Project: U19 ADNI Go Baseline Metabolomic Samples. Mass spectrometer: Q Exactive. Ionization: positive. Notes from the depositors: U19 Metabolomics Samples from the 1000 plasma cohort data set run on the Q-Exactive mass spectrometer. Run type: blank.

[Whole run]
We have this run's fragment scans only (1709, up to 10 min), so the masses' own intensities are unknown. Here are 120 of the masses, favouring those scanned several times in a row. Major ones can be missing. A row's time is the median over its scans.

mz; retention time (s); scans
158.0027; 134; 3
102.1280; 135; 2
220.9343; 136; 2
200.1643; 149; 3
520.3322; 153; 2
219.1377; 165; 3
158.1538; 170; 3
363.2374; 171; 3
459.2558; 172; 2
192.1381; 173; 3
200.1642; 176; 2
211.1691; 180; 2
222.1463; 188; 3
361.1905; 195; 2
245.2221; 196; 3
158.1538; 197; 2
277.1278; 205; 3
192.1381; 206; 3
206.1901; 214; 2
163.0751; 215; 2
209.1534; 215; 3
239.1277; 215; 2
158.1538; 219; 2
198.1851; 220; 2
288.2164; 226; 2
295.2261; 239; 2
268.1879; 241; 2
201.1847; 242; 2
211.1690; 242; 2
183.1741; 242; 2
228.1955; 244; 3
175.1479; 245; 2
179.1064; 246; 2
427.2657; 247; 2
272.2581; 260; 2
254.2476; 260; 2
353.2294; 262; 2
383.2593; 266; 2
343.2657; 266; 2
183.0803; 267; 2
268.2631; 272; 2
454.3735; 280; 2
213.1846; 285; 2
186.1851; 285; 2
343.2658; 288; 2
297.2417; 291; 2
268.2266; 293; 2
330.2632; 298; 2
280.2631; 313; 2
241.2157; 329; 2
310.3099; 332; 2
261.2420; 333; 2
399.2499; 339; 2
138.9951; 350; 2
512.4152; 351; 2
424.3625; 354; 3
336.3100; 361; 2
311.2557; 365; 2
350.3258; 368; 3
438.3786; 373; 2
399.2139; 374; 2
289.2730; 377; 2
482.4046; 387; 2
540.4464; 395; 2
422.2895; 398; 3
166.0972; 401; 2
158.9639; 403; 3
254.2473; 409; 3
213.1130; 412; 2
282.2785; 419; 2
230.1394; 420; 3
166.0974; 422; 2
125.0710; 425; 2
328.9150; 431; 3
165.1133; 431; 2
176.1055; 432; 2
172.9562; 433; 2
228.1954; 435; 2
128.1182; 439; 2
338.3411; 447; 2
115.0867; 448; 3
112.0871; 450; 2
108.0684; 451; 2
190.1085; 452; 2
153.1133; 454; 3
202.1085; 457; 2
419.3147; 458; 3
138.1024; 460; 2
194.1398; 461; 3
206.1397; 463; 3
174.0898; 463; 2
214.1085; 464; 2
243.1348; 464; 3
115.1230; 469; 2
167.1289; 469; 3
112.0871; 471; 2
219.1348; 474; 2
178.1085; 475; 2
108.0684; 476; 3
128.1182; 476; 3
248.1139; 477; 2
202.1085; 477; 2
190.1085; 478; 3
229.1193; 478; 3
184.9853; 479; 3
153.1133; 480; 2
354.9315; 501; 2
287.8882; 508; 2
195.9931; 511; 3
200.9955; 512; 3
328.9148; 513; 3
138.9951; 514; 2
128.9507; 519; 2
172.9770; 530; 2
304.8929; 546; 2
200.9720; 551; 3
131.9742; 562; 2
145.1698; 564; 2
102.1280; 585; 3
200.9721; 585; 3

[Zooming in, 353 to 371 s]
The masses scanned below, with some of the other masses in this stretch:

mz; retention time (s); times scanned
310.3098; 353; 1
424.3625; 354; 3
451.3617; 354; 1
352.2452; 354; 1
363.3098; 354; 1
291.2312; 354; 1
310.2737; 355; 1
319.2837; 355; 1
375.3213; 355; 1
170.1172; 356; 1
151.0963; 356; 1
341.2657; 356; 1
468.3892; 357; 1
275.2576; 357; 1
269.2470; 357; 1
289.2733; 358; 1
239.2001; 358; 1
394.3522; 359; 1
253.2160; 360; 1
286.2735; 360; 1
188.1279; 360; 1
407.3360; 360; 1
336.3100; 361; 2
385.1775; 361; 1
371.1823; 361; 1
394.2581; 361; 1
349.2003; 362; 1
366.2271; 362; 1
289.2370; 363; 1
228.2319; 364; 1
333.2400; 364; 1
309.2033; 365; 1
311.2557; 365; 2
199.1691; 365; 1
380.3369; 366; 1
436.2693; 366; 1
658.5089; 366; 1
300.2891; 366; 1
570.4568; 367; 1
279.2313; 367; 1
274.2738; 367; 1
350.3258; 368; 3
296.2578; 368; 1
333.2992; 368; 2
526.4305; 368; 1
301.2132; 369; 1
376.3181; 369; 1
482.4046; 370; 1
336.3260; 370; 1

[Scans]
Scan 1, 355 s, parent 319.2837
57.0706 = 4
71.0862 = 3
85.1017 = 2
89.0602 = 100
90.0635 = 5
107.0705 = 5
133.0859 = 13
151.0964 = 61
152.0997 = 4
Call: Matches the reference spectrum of Triethylene Glycol Monododecyl Ether. Formula C18H38O4, ion [M+H]+, structure C(CCCCCCCCCC)COCCOCCOCCO. Branching and double-bond position are not determined by this spectrum.
Peak formulas, by exact mass: m/z 57.0706 C4H9+ | m/z 71.0862 C5H11+ | m/z 85.1017 C6H13+ | m/z 107.0705 C4H11O3+ | m/z 151.0964 C6H15O4+

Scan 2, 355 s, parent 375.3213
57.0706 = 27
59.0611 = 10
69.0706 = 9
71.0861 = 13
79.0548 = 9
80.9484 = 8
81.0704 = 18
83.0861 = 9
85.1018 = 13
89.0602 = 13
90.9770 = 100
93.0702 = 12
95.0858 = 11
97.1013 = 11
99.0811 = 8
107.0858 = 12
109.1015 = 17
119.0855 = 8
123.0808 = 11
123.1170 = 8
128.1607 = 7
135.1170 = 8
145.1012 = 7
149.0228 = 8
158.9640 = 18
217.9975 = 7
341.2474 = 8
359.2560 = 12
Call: Small ions: 145.1012 C11H13+, 135.1170 C10H15+, 123.1170 C9H15+, 123.0808 C8H11O+, 119.0855 C9H11+, 109.1015 C8H13+, 107.0858 C8H11+, 97.1013 C7H13+, 95.0858 C7H11+, 93.0702 C7H9+, 89.0602 C4H9O2+, 85.1018 C6H13+, 83.0861 C6H11+, 81.0704 C6H9+, 79.0548 C6H7+, 71.0861 C5H11+.

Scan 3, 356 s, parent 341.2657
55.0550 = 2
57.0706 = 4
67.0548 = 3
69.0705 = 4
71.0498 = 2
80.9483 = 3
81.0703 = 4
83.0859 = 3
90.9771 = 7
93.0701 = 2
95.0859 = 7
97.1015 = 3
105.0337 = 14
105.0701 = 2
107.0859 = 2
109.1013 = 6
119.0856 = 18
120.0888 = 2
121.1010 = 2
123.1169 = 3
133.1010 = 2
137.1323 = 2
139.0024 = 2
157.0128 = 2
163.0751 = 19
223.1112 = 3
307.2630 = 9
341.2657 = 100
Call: Elutes with scan 1, and together they fit one molecule, C18H38O4, as [M+H]+ there and [M+Na]+ here. So this ion is probably C18H38NaO4+.
Peak formulas, by exact mass: m/z 55.0550 C4H7+ | m/z 57.0706 C4H9+ | m/z 67.0548 C5H7+ | m/z 69.0705 C5H9+ | m/z 71.0498 C4H7O+ | m/z 81.0703 C6H9+ | m/z 83.0859 C6H11+ | m/z 93.0701 C7H9+ | m/z 95.0859 C7H11+ | m/z 97.1015 C7H13+ | m/z 105.0701 C8H9+ | m/z 107.0859 C8H11+ | m/z 109.1013 C8H13+ | m/z 119.0856 C9H11+ | m/z 121.1010 C9H13+ | m/z 123.1169 C9H15+ | m/z 133.1010 C10H13+ | m/z 137.1323 C10H17+ | m/z 341.2657 precursor

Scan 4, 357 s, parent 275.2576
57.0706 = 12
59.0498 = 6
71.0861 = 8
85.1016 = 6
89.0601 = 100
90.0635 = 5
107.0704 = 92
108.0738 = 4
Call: [M+H]+ of C16H34O3; a weak lead is 2-(2-dodecoxyethoxy)ethanol, CCCCCCCCCCCCOCCOCCO or something close to it. (p = 0.69). Likely class: Organooxygen compounds.
Peak formulas, by exact mass: m/z 57.0706 C4H9+ | m/z 59.0498 C3H7O+ | m/z 71.0861 C5H11+ | m/z 85.1016 C6H13+ | m/z 107.0704 C4H11O3+

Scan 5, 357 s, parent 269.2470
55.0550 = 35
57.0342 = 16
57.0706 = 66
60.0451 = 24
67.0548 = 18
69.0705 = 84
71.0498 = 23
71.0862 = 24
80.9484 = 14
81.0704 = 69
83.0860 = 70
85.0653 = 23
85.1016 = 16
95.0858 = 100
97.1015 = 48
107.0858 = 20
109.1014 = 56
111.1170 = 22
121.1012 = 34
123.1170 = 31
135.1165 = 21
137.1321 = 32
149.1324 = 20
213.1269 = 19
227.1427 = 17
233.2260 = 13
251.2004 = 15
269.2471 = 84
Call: Ion formula C17H33O2+; adduct and structure open. (p = 1.00).
Peak formulas, by exact mass: m/z 55.0550 C4H7+ | m/z 57.0342 C3H5O+ | m/z 57.0706 C4H9+ | m/z 67.0548 C5H7+ | m/z 69.0705 C5H9+ | m/z 71.0498 C4H7O+ | m/z 71.0862 C5H11+ | m/z 81.0704 C6H9+ | m/z 83.0860 C6H11+ | m/z 85.0653 C5H9O+ | m/z 85.1016 C6H13+ | m/z 95.0858 C7H11+ | m/z 97.1015 C7H13+ | m/z 107.0858 C8H11+ | m/z 109.1014 C8H13+ | m/z 111.1170 C8H15+ | m/z 121.1012 C9H13+ | m/z 123.1170 C9H15+ | m/z 135.1165 C10H15+ | m/z 137.1321 C10H17+ | m/z 233.2260 C17H29+ | m/z 269.2471 precursor

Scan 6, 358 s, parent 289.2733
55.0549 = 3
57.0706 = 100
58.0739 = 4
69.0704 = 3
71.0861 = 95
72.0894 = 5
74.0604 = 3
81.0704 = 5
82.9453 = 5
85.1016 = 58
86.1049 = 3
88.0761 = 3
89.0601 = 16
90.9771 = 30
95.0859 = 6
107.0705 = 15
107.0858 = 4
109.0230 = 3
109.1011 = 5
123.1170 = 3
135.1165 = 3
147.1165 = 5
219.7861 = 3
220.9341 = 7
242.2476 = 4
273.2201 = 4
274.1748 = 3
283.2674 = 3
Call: Likely formula C17H36O3 ([M+H]+, ion C17H37O3+). (p = 0.94). Likely class: Organooxygen compounds.
Peak formulas, by exact mass: m/z 57.0706 C4H9+ | m/z 71.0861 C5H11+ | m/z 81.0704 C6H9+ | m/z 85.1016 C6H13+ | m/z 95.0859 C7H11+ | m/z 107.0705 C4H11O3+ | m/z 109.1011 C8H13+
Structure candidates for C17H36O3 [M+H]+, most likely first: 2-(2-tridecoxyethoxy)ethanol, CCCCCCCCCCCCCOCCOCCO (0.27) | not listed (0.73)

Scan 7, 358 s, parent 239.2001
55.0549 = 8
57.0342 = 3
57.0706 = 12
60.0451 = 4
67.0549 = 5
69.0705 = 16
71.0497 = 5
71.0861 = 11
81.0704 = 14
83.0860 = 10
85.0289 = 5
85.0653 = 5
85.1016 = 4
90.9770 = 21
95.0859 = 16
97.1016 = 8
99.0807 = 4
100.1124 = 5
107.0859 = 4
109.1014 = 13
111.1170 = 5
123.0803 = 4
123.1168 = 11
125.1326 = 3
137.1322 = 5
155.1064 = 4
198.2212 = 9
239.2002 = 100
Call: Ion formula C15H27O2+; adduct and structure open. (p = 1.00).
Peak formulas, by exact mass: m/z 55.0549 C4H7+ | m/z 57.0342 C3H5O+ | m/z 57.0706 C4H9+ | m/z 67.0549 C5H7+ | m/z 69.0705 C5H9+ | m/z 71.0497 C4H7O+ | m/z 71.0861 C5H11+ | m/z 81.0704 C6H9+ | m/z 83.0860 C6H11+ | m/z 85.0289 C4H5O2+ | m/z 85.0653 C5H9O+ | m/z 85.1016 C6H13+ | m/z 95.0859 C7H11+ | m/z 97.1016 C7H13+ | m/z 99.0807 C6H11O+ | m/z 107.0859 C8H11+ | m/z 109.1014 C8H13+ | m/z 111.1170 C8H15+ | m/z 123.0803 C8H11O+ | m/z 123.1168 C9H15+ | m/z 125.1326 C9H17+ | m/z 137.1322 C10H17+ | m/z 155.1064 C9H15O2+ | m/z 239.2002 precursor

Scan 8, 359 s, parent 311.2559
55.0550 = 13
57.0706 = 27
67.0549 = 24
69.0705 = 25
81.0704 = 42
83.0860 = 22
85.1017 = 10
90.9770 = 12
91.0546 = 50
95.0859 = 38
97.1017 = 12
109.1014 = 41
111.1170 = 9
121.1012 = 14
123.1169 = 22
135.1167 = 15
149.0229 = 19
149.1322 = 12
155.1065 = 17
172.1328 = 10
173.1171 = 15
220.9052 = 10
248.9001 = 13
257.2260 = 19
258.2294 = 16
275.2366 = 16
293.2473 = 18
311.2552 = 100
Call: Best ion formula, uncertain: C17H36NaO3+. This ion alone may not settle the call. (p = 0.52).
Peak formulas, by exact mass: m/z 55.0550 C4H7+ | m/z 57.0706 C4H9+ | m/z 67.0549 C5H7+ | m/z 69.0705 C5H9+ | m/z 81.0704 C6H9+ | m/z 83.0860 C6H11+ | m/z 85.1017 C6H13+ | m/z 95.0859 C7H11+ | m/z 97.1017 C7H13+ | m/z 109.1014 C8H13+ | m/z 111.1170 C8H15+ | m/z 121.1012 C9H13+ | m/z 123.1169 C9H15+ | m/z 135.1167 C10H15+ | m/z 149.1322 C11H17+ | m/z 311.2552 precursor

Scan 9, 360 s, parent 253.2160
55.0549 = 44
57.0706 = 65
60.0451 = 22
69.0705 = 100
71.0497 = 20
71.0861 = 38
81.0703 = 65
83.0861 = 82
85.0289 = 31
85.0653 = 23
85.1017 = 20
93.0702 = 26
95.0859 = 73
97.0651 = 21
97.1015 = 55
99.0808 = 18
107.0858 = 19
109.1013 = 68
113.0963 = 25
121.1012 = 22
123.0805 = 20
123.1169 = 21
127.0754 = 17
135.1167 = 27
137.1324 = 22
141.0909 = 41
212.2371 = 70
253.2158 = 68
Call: Ion formula C16H29O2+; adduct and structure open. (p = 1.00). Likely class: Fatty Acyls.
Peak formulas, by exact mass: m/z 55.0549 C4H7+ | m/z 57.0706 C4H9+ | m/z 69.0705 C5H9+ | m/z 71.0497 C4H7O+ | m/z 71.0861 C5H11+ | m/z 81.0703 C6H9+ | m/z 83.0861 C6H11+ | m/z 85.0289 C4H5O2+ | m/z 85.0653 C5H9O+ | m/z 85.1017 C6H13+ | m/z 93.0702 C7H9+ | m/z 95.0859 C7H11+ | m/z 97.0651 C6H9O+ | m/z 97.1015 C7H13+ | m/z 99.0808 C6H11O+ | m/z 107.0858 C8H11+ | m/z 109.1013 C8H13+ | m/z 113.0963 C7H13O+ | m/z 121.1012 C9H13+ | m/z 123.0805 C8H11O+ | m/z 123.1169 C9H15+ | m/z 127.0754 C7H11O2+ | m/z 135.1167 C10H15+ | m/z 137.1324 C10H17+ | m/z 141.0909 C8H13O2+ | m/z 253.2158 precursor

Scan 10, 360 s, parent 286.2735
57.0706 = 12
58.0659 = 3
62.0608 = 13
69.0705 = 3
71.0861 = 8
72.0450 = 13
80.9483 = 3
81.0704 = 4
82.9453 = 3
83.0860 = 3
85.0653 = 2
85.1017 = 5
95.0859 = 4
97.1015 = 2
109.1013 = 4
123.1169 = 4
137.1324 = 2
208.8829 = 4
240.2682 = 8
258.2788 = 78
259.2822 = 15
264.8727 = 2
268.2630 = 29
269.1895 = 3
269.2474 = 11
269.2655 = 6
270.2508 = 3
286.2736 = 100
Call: Likely formula C17H35NO2 ([M+H]+, ion C17H36NO2+). (p = 0.88).
Peak formulas, by exact mass: m/z 57.0706 C4H9+ | m/z 58.0659 C3H8N+ | m/z 62.0608 C2H8NO+ | m/z 71.0861 C5H11+ | m/z 72.0450 C3H6NO+ | m/z 81.0704 C6H9+ | m/z 85.1017 C6H13+ | m/z 95.0859 C7H11+ | m/z 109.1013 C8H13+ | m/z 123.1169 C9H15+ | m/z 240.2682 C16H34N+ | m/z 258.2788 C16H36NO+ | m/z 268.2630 C17H34NO+ | m/z 269.2474 C17H33O2+ | m/z 286.2736 precursor

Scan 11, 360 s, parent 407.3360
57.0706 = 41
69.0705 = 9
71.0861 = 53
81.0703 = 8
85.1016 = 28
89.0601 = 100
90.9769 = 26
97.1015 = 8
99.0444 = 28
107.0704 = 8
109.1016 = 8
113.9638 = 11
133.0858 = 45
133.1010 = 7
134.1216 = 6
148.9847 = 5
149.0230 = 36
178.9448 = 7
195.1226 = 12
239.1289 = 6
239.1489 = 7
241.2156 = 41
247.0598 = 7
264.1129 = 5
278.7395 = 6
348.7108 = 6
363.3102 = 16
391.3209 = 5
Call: [M+H]+ of C22H46O6; a weak lead is CCCCCCC(C)CCCCOCCOCCOCCOCCOCCO or something close to it. (p = 0.51). Likely class: Organooxygen compounds.
Peak formulas, by exact mass: m/z 57.0706 C4H9+ | m/z 69.0705 C5H9+ | m/z 71.0861 C5H11+ | m/z 81.0703 C6H9+ | m/z 85.1016 C6H13+ | m/z 97.1015 C7H13+ | m/z 99.0444 C5H7O2+ | m/z 107.0704 C4H11O3+ | m/z 109.1016 C8H13+ | m/z 133.1010 C10H13+ | m/z 195.1226 C8H19O5+ | m/z 239.1489 C10H23O6+ | m/z 363.3102 C20H43O5+

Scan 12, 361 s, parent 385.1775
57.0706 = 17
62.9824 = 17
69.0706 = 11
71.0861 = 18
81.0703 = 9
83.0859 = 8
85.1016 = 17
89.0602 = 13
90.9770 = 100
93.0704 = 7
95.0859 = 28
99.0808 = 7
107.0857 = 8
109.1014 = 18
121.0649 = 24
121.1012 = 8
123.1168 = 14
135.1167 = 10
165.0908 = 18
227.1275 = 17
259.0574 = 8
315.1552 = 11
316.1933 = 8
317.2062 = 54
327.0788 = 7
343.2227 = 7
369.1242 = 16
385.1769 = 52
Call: Small ions: 135.1167 C10H15+, 123.1168 C9H15+, 121.1012 C9H13+, 121.0649 C8H9O+, 109.1014 C8H13+, 107.0857 C8H11+, 99.0808 C6H11O+, 95.0859 C7H11+, 93.0704 C7H9+, 89.0602 C4H9O2+, 85.1016 C6H13+, 83.0859 C6H11+, 81.0703 C6H9+, 71.0861 C5H11+.

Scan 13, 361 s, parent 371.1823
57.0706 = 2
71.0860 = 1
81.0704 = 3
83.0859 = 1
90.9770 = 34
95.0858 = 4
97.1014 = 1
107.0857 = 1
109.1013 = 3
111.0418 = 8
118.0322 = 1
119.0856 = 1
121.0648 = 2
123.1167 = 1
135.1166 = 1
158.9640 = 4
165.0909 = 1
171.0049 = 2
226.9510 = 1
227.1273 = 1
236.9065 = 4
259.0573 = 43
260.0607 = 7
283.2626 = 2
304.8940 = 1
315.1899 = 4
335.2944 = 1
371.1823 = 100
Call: Likely formula C20H28O5 ([M+Na]+, ion C20H28NaO5+). (p = 0.91). Likely class: Benzene and substituted derivatives. This ion alone may not settle the call.
Peak formulas, by exact mass: m/z 81.0704 C6H9+ | m/z 95.0858 C7H11+ | m/z 109.1013 C8H13+ | m/z 111.0418 C4H8NaO2+ | m/z 259.0573 C12H12NaO5+ | m/z 371.1823 precursor

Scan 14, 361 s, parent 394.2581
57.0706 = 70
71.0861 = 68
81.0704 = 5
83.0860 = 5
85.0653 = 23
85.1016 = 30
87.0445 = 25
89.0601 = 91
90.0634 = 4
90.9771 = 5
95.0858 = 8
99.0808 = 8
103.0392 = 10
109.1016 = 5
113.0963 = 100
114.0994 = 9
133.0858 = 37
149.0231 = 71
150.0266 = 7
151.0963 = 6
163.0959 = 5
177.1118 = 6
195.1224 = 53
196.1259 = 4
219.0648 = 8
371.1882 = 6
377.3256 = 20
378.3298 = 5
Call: Likely formula C22H32O5 ([M+NH4]+, ion C22H36NO5+). (p = 0.82).
Peak formulas, by exact mass: m/z 57.0706 C4H9+ | m/z 71.0861 C5H11+ | m/z 81.0704 C6H9+ | m/z 83.0860 C6H11+ | m/z 85.0653 C5H9O+ | m/z 85.1016 C6H13+ | m/z 87.0445 C4H7O2+ | m/z 95.0858 C7H11+ | m/z 99.0808 C6H11O+ | m/z 103.0392 C4H7O3+ | m/z 109.1016 C8H13+ | m/z 113.0963 C7H13O+ | m/z 149.0231 C8H5O3+ | m/z 151.0963 C6H15O4+ | m/z 163.0959 C7H15O4+ | m/z 195.1224 C8H19O5+

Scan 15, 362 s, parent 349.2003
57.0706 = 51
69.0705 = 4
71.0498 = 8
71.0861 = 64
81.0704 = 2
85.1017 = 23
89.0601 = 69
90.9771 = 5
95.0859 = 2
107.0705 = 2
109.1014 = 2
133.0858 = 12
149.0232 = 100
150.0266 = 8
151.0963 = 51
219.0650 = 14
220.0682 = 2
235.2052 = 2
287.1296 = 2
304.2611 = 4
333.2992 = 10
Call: Comes out with scan 13, and together they fit one molecule, C20H28O5, as [M+Na]+ there and [M+H]+ here. So this ion is probably C20H29O5+.
Peak formulas, by exact mass: m/z 57.0706 C4H9+ | m/z 71.0498 C4H7O+ | m/z 71.0861 C5H11+ | m/z 85.1017 C6H13+ | m/z 149.0232 C8H5O3+ | m/z 151.0963 C6H15O4+ | m/z 219.0650 C12H11O4+

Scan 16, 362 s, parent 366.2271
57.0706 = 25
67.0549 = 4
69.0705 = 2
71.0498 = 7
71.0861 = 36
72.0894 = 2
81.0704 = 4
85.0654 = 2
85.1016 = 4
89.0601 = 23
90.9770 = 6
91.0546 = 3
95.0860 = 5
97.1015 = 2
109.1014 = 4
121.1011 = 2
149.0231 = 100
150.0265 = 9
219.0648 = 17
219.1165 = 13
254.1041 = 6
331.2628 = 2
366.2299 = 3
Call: Appears at about the same time as scan 13, and the two masses fit one molecule, C20H28O5, as [M+Na]+ there and [M+NH4]+ here. The ion is then C20H32NO5+.
Peak formulas, by exact mass: m/z 57.0706 C4H9+ | m/z 71.0498 C4H7O+ | m/z 71.0861 C5H11+ | m/z 95.0860 C7H11+ | m/z 149.0231 C8H5O3+ | m/z 219.1165 C17H15+ | m/z 366.2299 precursor

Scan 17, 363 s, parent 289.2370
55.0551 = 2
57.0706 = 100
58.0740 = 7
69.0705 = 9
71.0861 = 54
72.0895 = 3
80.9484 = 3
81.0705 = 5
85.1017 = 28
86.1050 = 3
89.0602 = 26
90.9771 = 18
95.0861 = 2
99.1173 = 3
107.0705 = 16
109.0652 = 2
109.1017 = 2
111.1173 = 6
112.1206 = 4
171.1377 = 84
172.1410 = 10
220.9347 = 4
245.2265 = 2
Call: Best ion formula, uncertain: C16H33O4+. The call may need more than this one scan. (p = 0.77).
Peak formulas, by exact mass: m/z 57.0706 C4H9+ | m/z 69.0705 C5H9+ | m/z 71.0861 C5H11+ | m/z 81.0705 C6H9+ | m/z 85.1017 C6H13+ | m/z 107.0705 C4H11O3+ | m/z 111.1173 C8H15+ | m/z 171.1377 C10H19O2+

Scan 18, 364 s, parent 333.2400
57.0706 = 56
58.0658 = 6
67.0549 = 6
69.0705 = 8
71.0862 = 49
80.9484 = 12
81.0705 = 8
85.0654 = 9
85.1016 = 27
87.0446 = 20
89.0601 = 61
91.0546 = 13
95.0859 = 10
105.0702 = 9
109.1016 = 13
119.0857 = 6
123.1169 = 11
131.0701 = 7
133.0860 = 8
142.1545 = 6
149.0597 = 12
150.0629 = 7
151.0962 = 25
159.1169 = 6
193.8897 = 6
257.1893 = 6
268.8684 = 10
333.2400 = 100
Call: Best ion formula, uncertain: C19H34NaO3+. This ion alone may not settle the call. (p = 0.61).
Peak formulas, by exact mass: m/z 57.0706 C4H9+ | m/z 67.0549 C5H7+ | m/z 69.0705 C5H9+ | m/z 71.0862 C5H11+ | m/z 81.0705 C6H9+ | m/z 85.0654 C5H9O+ | m/z 85.1016 C6H13+ | m/z 87.0446 C4H7O2+ | m/z 91.0546 C7H7+ | m/z 95.0859 C7H11+ | m/z 105.0702 C8H9+ | m/z 109.1016 C8H13+ | m/z 119.0857 C9H11+ | m/z 123.1169 C9H15+ | m/z 131.0701 C6H11O3+ | m/z 159.1169 C12H15+ | m/z 333.2400 precursor

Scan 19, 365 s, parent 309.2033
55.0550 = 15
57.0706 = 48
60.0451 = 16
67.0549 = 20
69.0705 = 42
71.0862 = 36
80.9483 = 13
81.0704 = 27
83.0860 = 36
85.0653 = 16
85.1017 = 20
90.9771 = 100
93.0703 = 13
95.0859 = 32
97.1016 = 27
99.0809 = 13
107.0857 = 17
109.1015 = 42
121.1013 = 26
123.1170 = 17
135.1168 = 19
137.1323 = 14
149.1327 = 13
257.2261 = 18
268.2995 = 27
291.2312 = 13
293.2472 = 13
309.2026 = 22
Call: Ion formula C16H30NaO4+; adduct and structure open. This ion alone may not settle the call. (p = 0.91).
Peak formulas, by exact mass: m/z 55.0550 C4H7+ | m/z 57.0706 C4H9+ | m/z 67.0549 C5H7+ | m/z 69.0705 C5H9+ | m/z 71.0862 C5H11+ | m/z 81.0704 C6H9+ | m/z 83.0860 C6H11+ | m/z 85.0653 C5H9O+ | m/z 85.1017 C6H13+ | m/z 93.0703 C7H9+ | m/z 95.0859 C7H11+ | m/z 97.1016 C7H13+ | m/z 99.0809 C6H11O+ | m/z 107.0857 C8H11+ | m/z 109.1015 C8H13+ | m/z 121.1013 C9H13+ | m/z 123.1170 C9H15+ | m/z 135.1168 C10H15+ | m/z 137.1323 C10H17+ | m/z 149.1327 C11H17+ | m/z 309.2026 precursor

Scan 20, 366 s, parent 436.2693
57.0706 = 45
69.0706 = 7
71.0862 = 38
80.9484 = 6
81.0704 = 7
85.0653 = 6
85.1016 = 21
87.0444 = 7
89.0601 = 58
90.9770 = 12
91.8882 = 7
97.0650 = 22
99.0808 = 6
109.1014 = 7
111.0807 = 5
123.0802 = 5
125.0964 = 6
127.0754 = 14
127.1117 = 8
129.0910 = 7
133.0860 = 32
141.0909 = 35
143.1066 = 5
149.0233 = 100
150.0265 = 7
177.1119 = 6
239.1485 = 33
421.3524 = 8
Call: Likely formula C24H34O6 ([M+NH4]+, ion C24H38NO6+). (p = 0.77).
Peak formulas, by exact mass: m/z 57.0706 C4H9+ | m/z 69.0706 C5H9+ | m/z 71.0862 C5H11+ | m/z 81.0704 C6H9+ | m/z 85.0653 C5H9O+ | m/z 85.1016 C6H13+ | m/z 87.0444 C4H7O2+ | m/z 97.0650 C6H9O+ | m/z 99.0808 C6H11O+ | m/z 109.1014 C8H13+ | m/z 111.0807 C7H11O+ | m/z 123.0802 C8H11O+ | m/z 125.0964 C8H13O+ | m/z 127.0754 C7H11O2+ | m/z 127.1117 C8H15O+ | m/z 129.0910 C7H13O2+ | m/z 141.0909 C8H13O2+ | m/z 143.1066 C8H15O2+ | m/z 149.0233 C8H5O3+ | m/z 239.1485 C10H23O6+

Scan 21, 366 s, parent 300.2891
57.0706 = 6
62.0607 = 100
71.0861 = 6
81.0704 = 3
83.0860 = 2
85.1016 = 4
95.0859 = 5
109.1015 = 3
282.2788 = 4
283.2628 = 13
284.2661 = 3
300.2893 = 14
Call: Putatively Palmitoylethanolamide (C18H37NO2, [M+H]+): CCCCCCCCCCCCCCCC(=O)NCCO Lipid shorthand: NAE 16:0. The spectrum does not place double bonds or branches. Belongs to Organic acids and derivatives > Carboximidic acids and derivatives.
Peak formulas, by exact mass: m/z 57.0706 C4H9+ | m/z 62.0607 C2H8NO+ | m/z 71.0861 C5H11+ | m/z 81.0704 C6H9+ | m/z 83.0860 C6H11+ | m/z 85.1016 C6H13+ | m/z 95.0859 C7H11+ | m/z 109.1015 C8H13+ | m/z 282.2788 C18H36NO+ | m/z 283.2628 C18H35O2+ | m/z 300.2893 precursor

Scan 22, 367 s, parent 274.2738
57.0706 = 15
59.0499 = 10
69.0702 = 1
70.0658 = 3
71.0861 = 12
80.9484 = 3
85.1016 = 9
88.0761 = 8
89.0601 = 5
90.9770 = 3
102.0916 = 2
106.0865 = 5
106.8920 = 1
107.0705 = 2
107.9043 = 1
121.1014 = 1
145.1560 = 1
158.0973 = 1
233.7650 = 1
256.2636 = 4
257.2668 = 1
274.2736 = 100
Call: Ion formula C16H36NO2+; adduct and structure open. (p = 1.00).
Peak formulas, by exact mass: m/z 57.0706 C4H9+ | m/z 59.0499 C3H7O+ | m/z 69.0702 C5H9+ | m/z 70.0658 C4H8N+ | m/z 71.0861 C5H11+ | m/z 85.1016 C6H13+ | m/z 88.0761 C4H10NO+ | m/z 102.0916 C5H12NO+ | m/z 106.0865 C4H12NO2+ | m/z 121.1014 C9H13+ | m/z 256.2636 C16H34NO+ | m/z 274.2736 precursor

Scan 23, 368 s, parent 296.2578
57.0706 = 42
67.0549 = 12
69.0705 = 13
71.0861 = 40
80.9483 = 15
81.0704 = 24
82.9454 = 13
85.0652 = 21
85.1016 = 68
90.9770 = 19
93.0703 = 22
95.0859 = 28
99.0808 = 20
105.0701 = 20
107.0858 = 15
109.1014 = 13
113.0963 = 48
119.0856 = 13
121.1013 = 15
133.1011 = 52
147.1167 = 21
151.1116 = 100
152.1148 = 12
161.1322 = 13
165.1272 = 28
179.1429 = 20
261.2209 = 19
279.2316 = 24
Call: Ion formula C18H34NO2+; adduct and structure open. (p = 1.00).
Peak formulas, by exact mass: m/z 57.0706 C4H9+ | m/z 67.0549 C5H7+ | m/z 69.0705 C5H9+ | m/z 71.0861 C5H11+ | m/z 81.0704 C6H9+ | m/z 85.0652 C5H9O+ | m/z 85.1016 C6H13+ | m/z 93.0703 C7H9+ | m/z 95.0859 C7H11+ | m/z 99.0808 C6H11O+ | m/z 105.0701 C8H9+ | m/z 107.0858 C8H11+ | m/z 109.1014 C8H13+ | m/z 113.0963 C7H13O+ | m/z 119.0856 C9H11+ | m/z 121.1013 C9H13+ | m/z 133.1011 C10H13+ | m/z 147.1167 C11H15+ | m/z 151.1116 C10H15O+ | m/z 161.1322 C12H17+ | m/z 165.1272 C11H17O+ | m/z 179.1429 C12H19O+ | m/z 261.2209 C18H29O+ | m/z 279.2316 C18H31O2+

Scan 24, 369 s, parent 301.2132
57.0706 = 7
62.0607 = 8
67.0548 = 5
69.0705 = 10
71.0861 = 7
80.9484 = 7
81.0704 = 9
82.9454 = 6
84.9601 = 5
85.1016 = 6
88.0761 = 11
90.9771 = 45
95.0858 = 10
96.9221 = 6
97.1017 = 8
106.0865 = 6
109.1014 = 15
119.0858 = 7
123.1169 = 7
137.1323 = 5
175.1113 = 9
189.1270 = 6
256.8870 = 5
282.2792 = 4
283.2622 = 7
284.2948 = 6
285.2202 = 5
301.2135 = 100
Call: Ion formula C18H30NaO2+; adduct and structure open. This ion alone may not settle the call.

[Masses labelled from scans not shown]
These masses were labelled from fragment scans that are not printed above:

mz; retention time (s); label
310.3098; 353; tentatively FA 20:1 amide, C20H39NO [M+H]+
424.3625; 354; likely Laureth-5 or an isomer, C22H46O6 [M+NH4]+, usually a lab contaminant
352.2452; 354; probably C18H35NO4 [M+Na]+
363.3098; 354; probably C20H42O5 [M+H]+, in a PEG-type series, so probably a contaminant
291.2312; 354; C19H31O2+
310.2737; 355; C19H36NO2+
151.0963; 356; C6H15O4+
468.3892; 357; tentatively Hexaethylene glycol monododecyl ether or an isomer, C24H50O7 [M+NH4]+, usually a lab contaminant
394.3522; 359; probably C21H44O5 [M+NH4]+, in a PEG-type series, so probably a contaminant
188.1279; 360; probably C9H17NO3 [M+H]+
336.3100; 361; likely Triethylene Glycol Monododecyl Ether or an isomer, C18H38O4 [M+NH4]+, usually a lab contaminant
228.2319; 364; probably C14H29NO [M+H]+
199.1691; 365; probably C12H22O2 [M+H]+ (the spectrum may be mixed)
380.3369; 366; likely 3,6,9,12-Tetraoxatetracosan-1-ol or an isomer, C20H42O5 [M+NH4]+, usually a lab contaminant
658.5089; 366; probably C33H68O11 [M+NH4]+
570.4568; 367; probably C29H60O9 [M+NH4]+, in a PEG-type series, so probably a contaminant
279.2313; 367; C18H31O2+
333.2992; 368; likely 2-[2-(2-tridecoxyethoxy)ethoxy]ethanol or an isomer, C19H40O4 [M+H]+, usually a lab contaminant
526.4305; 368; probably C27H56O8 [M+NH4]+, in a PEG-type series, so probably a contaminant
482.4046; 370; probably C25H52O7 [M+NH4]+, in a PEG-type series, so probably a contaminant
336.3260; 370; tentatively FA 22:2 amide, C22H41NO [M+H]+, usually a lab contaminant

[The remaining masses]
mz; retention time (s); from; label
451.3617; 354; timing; probably [M+H]+ of the molecule that gives 468.3892 (tentatively Hexaethylene glycol monododecyl ether or an isomer), usually a lab contaminant
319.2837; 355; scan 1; putatively Triethylene Glycol Monododecyl Ether or an isomer, C18H38O4 [M+H]+, usually a lab contaminant
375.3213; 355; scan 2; unassigned
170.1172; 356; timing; probably [M+H-H2O]+ of the molecule that gives 188.1279 (C9H17NO3)
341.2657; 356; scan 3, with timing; probably [M+Na]+ of the molecule that gives 319.2837 (putatively Triethylene Glycol Monododecyl Ether or an isomer), usually a lab contaminant
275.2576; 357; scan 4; tentatively 2-(2-dodecoxyethoxy)ethanol or an isomer, C16H34O3 [M+H]+, usually a lab contaminant
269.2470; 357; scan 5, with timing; probably [M+H-NH3]+ of the molecule that gives 286.2735 (C17H35NO2)
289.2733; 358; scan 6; probably C17H36O3 [M+H]+, in a PEG-type series, so probably a contaminant
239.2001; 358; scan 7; C15H27O2+
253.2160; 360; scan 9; C16H29O2+
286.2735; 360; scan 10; probably C17H35NO2 [M+H]+
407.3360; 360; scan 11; tentatively CCCCCCC(C)CCCCOCCOCCOCCOCCOCCO or an isomer, C22H46O6 [M+H]+, usually a lab contaminant
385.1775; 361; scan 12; unassigned
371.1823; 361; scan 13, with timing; probably [M+Na]+ of the molecule that gives 349.2003 (C20H28O5)
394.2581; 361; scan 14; probably C22H32O5 [M+NH4]+
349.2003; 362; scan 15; probably C20H28O5 [M+H]+
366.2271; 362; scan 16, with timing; probably [M+NH4]+ of the molecule that gives 349.2003 (C20H28O5)
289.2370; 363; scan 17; tentatively C16H33O4+
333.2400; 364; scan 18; tentatively C19H34NaO3+
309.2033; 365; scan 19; probably C16H30NaO4+
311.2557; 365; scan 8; tentatively C17H36NaO3+
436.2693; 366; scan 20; probably C24H34O6 [M+NH4]+
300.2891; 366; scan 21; putatively Palmitoylethanolamide or an isomer, C18H37NO2 [M+H]+
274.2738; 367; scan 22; C16H36NO2+
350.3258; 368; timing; probably [M+NH4]+ of the molecule that gives 333.2992 (likely 2-[2-(2-tridecoxyethoxy)ethoxy]ethanol or an isomer), usually a lab contaminant
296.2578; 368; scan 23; C18H34NO2+
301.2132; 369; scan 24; probably C18H30NaO2+
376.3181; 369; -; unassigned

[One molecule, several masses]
- At 355 s, 2 masses probably come from one molecule, putatively Triethylene Glycol Monododecyl Ether or an isomer (C18H38O4), usually a lab contaminant: 319.2837 [M+H]+ and 341.2657 [M+Na]+.
- At 357 s, 2 masses probably come from one molecule, tentatively Hexaethylene glycol monododecyl ether or an isomer (C24H50O7), usually a lab contaminant: 468.3892 [M+NH4]+ and 451.3617 [M+H]+.
- At 360 s, 2 masses probably come from one molecule, C17H35NO2: 286.2735 [M+H]+ and 269.2470 [M+H-NH3]+.
- At 360 s, 2 masses probably come from one molecule, C9H17NO3: 188.1279 [M+H]+ and 170.1172 [M+H-H2O]+.
- At 362 s, 3 masses probably come from one molecule, C20H28O5: 349.2003 [M+H]+, 371.1823 [M+Na]+ and 366.2271 [M+NH4]+.
- At 368 s, 2 masses probably come from one molecule, likely 2-[2-(2-tridecoxyethoxy)ethoxy]ethanol or an isomer (C19H40O4), usually a lab contaminant: 333.2992 [M+H]+ and 350.3258 [M+NH4]+.